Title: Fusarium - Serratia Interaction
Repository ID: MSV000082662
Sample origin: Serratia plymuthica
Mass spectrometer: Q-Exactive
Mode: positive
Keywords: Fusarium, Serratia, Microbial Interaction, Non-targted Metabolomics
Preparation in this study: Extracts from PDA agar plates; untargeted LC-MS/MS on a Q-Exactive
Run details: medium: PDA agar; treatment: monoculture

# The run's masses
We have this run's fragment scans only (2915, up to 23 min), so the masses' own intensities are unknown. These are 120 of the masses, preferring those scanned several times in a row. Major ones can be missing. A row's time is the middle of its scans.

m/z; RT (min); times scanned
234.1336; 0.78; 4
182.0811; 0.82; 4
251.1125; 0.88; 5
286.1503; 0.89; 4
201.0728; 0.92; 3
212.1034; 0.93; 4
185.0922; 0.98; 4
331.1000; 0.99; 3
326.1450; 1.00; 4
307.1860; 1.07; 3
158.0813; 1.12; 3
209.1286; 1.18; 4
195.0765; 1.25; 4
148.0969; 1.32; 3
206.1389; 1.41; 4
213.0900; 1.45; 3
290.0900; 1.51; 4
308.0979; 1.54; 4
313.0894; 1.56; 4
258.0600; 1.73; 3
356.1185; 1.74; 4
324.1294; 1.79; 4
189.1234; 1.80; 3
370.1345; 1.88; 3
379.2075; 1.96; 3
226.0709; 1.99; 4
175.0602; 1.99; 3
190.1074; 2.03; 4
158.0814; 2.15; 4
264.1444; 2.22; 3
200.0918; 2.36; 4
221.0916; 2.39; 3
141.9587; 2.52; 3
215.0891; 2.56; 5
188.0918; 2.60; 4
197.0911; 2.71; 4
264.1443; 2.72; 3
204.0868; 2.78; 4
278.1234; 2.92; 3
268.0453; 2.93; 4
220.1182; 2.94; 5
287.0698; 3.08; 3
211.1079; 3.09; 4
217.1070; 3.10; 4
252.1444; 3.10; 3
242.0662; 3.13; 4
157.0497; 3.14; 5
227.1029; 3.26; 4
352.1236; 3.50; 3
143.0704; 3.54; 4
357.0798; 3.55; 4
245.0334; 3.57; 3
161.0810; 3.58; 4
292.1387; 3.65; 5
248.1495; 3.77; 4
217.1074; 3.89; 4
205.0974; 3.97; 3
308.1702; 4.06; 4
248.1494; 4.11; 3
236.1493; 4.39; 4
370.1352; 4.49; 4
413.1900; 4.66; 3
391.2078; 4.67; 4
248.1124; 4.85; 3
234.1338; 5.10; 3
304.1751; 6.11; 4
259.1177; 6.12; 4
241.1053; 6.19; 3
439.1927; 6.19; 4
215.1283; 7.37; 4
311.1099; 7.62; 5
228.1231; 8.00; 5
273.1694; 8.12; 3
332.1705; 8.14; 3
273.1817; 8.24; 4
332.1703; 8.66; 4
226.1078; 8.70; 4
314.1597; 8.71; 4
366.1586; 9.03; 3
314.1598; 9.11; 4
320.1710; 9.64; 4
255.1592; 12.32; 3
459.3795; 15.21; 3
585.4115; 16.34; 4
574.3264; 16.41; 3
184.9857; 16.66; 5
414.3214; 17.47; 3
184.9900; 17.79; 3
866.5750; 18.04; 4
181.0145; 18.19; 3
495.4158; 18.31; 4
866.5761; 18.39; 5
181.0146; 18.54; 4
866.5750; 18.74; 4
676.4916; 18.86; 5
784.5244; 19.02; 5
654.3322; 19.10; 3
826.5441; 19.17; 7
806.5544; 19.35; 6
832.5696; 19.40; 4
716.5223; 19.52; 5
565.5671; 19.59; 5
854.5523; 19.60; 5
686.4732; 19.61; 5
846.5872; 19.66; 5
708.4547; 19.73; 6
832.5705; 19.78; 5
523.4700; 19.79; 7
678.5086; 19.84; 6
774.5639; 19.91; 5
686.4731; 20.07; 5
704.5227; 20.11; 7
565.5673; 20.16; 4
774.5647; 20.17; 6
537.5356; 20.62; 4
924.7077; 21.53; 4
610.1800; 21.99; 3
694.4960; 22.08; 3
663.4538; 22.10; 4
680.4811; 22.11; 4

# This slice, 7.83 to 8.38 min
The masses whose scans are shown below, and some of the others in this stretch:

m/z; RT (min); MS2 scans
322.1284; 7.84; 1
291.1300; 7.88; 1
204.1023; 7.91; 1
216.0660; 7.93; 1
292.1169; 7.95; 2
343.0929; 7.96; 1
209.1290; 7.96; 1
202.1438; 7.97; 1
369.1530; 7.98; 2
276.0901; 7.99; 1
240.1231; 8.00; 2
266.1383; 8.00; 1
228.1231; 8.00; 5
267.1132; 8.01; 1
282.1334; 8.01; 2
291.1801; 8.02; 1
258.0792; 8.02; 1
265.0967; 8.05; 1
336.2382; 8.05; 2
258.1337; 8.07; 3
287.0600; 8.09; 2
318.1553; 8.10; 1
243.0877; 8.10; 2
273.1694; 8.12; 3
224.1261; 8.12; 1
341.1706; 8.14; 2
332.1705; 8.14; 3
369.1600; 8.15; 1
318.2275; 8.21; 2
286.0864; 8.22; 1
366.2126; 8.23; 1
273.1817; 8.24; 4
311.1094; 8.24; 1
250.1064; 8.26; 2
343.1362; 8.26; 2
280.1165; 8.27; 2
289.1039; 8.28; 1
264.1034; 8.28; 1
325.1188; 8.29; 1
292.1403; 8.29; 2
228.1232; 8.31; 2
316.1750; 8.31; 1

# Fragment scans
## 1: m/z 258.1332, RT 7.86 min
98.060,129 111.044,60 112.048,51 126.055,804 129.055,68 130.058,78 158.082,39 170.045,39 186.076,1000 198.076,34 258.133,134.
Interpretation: Fragments with one fitting formula: 126.055 C6H8NO2+, 111.044 C6H7O2+, 98.060 C5H8NO+. Tentative formulas, best first: C12H20NO5+ 0.85.

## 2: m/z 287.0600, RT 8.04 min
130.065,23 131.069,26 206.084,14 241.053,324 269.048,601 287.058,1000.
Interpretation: Best ion formula, uncertain: C15H12ClN2O2+. (p = 0.79)

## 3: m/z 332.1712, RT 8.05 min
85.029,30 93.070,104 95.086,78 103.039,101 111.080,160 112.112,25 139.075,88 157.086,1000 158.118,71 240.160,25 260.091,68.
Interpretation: The ion is C15H26NO7+. (p = 1.00)

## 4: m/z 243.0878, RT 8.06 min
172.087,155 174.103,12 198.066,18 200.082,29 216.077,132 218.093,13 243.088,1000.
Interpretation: [M+H]+ of C12H10N4O2: lumichrome, Cc1cc2nc3[nH]c(=O)[nH]c(=O)c3nc2cc1C. (p = 0.95). Likely class: Pteridines and derivatives.
Chance of each structure for C12H10N4O2 [M+H]+: 95% lumichrome, Cc1cc2nc3[nH]c(=O)[nH]c(=O)c3nc2cc1C; 5% not listed

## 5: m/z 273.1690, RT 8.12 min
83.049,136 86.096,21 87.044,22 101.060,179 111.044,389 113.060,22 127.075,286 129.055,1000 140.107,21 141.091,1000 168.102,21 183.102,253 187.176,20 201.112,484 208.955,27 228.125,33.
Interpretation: Best ion formula, uncertain: C14H25O5+. Another ion of the same compound would help confirm this. (p = 0.74)

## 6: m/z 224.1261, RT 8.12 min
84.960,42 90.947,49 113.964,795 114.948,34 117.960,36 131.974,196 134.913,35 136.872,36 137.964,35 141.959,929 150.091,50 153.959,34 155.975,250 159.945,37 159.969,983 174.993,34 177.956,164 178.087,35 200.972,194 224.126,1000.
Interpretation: Reads as inorganic or metal-containing ion. (p = 0.80)

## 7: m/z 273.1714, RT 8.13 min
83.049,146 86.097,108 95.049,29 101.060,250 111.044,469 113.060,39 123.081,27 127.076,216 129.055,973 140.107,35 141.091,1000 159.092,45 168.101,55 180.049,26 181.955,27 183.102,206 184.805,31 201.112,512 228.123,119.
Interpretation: Fragments with one fitting formula: 127.076 C7H11O2+, 86.097 C5H12N+, 83.049 C5H7O+.

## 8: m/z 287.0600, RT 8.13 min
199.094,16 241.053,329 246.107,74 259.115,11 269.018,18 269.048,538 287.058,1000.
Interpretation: Best ion formula, uncertain: C15H12ClN2O2+. (p = 0.80)

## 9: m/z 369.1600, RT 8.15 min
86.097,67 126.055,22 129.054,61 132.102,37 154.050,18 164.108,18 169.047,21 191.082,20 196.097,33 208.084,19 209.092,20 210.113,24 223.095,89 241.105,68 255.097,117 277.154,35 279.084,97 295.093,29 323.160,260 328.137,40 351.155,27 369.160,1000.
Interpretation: Fragments with one fitting formula: 164.108 C10H14NO+, 154.050 C7H8NO3+, 86.097 C5H12N+. Possible markers: 86.097 (leucine or isoleucine immonium).

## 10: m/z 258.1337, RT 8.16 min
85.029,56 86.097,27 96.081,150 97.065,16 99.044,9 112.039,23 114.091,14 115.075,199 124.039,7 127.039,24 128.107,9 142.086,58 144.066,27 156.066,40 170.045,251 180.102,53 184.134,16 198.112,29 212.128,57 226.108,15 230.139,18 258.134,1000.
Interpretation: The ion is C12H20NO5+. (p = 0.99)

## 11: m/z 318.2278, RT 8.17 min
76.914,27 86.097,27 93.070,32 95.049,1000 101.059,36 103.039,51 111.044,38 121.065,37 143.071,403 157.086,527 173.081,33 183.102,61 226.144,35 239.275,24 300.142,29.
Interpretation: Fragments with one fitting formula: 157.086 C8H13O3+, 143.071 C7H11O3+, 103.039 C4H7O3+, 95.049 C6H7O+. Tentative formulas, best first: C16H32NO5+ 0.87. The first would be C16H31NO5 as [M+H]+.

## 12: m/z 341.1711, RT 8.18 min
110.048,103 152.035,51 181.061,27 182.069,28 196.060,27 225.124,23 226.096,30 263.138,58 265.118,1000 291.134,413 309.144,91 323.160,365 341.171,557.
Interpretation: Likely formula C16H24N2O6 ([M+H]+, ion C16H25N2O6+). (p = 0.96)

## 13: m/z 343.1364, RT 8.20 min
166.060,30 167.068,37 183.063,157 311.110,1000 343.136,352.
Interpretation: Likely formula C14H24O8 ([M+Na]+, ion C14H24NaO8+). (p = 0.98)

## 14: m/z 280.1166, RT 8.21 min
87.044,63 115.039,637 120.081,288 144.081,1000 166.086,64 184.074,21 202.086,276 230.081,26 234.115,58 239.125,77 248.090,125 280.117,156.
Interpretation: Likely formula C14H17NO5 ([M+H]+, ion C14H18NO5+). (p = 0.92). Likely class: Carboxylic acids and derivatives.
Chance of each structure for C14H17NO5 [M+H]+: 19% 2-[(4-methoxy-4-oxobutanoyl)amino]-3-phenylpropanoic acid, COC(=O)CCC(=O)NC(Cc1ccccc1)C(=O)O (in silico); 81% not listed

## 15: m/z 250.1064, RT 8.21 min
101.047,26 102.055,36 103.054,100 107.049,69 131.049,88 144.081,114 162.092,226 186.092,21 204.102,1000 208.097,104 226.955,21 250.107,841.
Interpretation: The ion is C13H16NO4+. (p = 1.00) Likely class: Carboxylic acids and derivatives.

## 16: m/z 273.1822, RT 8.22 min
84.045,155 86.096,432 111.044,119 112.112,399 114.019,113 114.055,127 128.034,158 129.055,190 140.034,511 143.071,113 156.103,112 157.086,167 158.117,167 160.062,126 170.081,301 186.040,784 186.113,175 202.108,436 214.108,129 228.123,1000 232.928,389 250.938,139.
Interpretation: Mass differences fit C2H7N to 228.123, C3H9N to 214.108. Likely formula C13H24N2O4 ([M+H]+, ion C13H25N2O4+). (p = 0.84) Likely class: Carboxylic acids and derivatives. A better scan would help confirm this.

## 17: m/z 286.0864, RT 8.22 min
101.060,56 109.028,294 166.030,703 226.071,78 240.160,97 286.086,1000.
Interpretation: Fragments with one fitting formula: 101.060 C5H9O2+. Tentative formulas, best first: C19H12NO2+ 0.73.

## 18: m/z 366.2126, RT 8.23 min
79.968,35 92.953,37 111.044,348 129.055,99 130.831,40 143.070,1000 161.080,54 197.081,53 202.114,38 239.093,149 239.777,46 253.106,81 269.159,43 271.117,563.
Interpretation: Best ion formula, uncertain: C16H32NO8+. (p = 0.61)

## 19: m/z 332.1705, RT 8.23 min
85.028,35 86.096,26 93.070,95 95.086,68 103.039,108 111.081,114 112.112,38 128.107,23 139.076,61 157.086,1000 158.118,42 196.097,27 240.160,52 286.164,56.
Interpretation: The ion is C15H26NO7+. (p = 1.00)

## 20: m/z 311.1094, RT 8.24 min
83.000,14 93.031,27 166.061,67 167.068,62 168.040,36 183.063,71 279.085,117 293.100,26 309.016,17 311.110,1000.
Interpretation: Likely formula C13H20O7 ([M+Na]+, ion C13H20NaO7+). (p = 0.71)

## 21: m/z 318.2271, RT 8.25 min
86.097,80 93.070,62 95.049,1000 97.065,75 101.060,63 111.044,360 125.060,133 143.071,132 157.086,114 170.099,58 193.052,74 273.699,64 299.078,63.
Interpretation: Fragments with one fitting formula: 157.086 C8H13O3+, 143.071 C7H11O3+, 111.044 C6H7O2+, 95.049 C6H7O+, 86.097 C5H12N+. Tentative formulas, best first: C16H32NO5+ 0.85. The first would be C16H31NO5 as [M+H]+.

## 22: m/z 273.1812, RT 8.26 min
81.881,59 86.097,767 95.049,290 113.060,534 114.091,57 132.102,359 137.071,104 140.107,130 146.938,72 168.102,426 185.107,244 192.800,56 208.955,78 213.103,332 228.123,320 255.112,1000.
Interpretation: Mass differences fit C2H7N to 228.123. Likely formula C13H24N2O4 ([M+H]+, ion C13H25N2O4+). (p = 0.89) Likely class: Carboxylic acids and derivatives. A better scan would help confirm this.

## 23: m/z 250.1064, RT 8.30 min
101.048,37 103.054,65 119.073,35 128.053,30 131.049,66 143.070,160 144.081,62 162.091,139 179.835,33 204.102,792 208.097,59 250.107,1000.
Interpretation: The ion is C13H16NO4+. (p = 1.00) Likely class: Carboxylic acids and derivatives.

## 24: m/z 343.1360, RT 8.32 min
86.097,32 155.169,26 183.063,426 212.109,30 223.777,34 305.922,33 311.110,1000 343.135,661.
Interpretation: Mass differences fit CH4O to 311.110. Best ion formula, uncertain: C14H24NaO8+. (p = 0.85).
Chance of each structure for C14H24O8 [M+Na]+: 46% COC1CC(=O)OC(C)C1OC1OC(C)C(O)C(OC)C1O; 54% not listed

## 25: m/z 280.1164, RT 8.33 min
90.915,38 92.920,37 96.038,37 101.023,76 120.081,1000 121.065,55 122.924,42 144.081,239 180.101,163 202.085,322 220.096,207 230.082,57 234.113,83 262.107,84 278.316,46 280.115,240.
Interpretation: Likely formula C14H17NO5 ([M+H]+, ion C14H18NO5+). (p = 0.97). Likely class: Carboxylic acids and derivatives.
Chance of each structure for C14H17NO5 [M+H]+: 12% COC(=O)C(Cc1ccccc1)NC(=O)CCC(=O)O (in silico); 88% not listed

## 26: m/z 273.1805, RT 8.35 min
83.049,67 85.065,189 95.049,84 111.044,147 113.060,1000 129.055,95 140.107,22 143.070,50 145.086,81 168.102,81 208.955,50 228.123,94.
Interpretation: Best ion formula, uncertain: C13H25N2O4+. (p = 0.64)

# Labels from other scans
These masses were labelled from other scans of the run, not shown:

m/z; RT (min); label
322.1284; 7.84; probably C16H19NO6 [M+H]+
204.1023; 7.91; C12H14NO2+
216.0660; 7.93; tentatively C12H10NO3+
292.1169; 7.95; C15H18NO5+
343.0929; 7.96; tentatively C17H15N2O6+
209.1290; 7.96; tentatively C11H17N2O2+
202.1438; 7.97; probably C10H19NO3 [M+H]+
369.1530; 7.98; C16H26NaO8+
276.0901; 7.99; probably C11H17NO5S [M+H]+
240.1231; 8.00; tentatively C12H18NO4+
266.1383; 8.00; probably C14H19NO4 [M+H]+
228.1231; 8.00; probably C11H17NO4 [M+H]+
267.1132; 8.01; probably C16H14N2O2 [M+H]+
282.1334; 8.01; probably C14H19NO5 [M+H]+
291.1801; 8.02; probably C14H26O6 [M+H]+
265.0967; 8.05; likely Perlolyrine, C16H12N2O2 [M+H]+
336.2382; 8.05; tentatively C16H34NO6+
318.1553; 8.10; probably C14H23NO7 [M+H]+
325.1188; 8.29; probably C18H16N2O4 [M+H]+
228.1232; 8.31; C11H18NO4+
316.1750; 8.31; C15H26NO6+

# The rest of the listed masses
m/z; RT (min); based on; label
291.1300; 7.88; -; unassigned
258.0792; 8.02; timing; probably [M+H-H2O]+ of the molecule that gives 276.0901 (C11H17NO5S)
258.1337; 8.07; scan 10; C12H20NO5+
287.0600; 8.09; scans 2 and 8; tentatively C15H12ClN2O2+
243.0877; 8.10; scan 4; lumichrome, C12H10N4O2 [M+H]+
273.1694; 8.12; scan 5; tentatively C14H25O5+
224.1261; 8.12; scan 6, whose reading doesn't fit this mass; unassigned
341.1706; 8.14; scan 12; probably C16H24N2O6 [M+H]+
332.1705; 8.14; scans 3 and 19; C15H26NO7+
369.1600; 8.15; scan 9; unassigned
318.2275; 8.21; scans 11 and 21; unassigned
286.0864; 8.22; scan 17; unassigned
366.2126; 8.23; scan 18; tentatively C16H32NO8+
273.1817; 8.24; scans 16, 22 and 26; probably C13H24N2O4 [M+H]+
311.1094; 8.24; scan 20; probably C13H20O7 [M+Na]+
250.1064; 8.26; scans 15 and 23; C13H16NO4+
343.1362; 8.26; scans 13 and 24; probably C14H24O8 [M+Na]+
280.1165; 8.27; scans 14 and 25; probably C14H17NO5 [M+H]+
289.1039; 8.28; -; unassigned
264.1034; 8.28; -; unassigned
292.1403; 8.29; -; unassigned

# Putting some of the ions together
- At 7.99 min, 2 masses probably come from one molecule, C11H17NO5S: 276.0901 [M+H]+ and 258.0792 [M+H-H2O]+.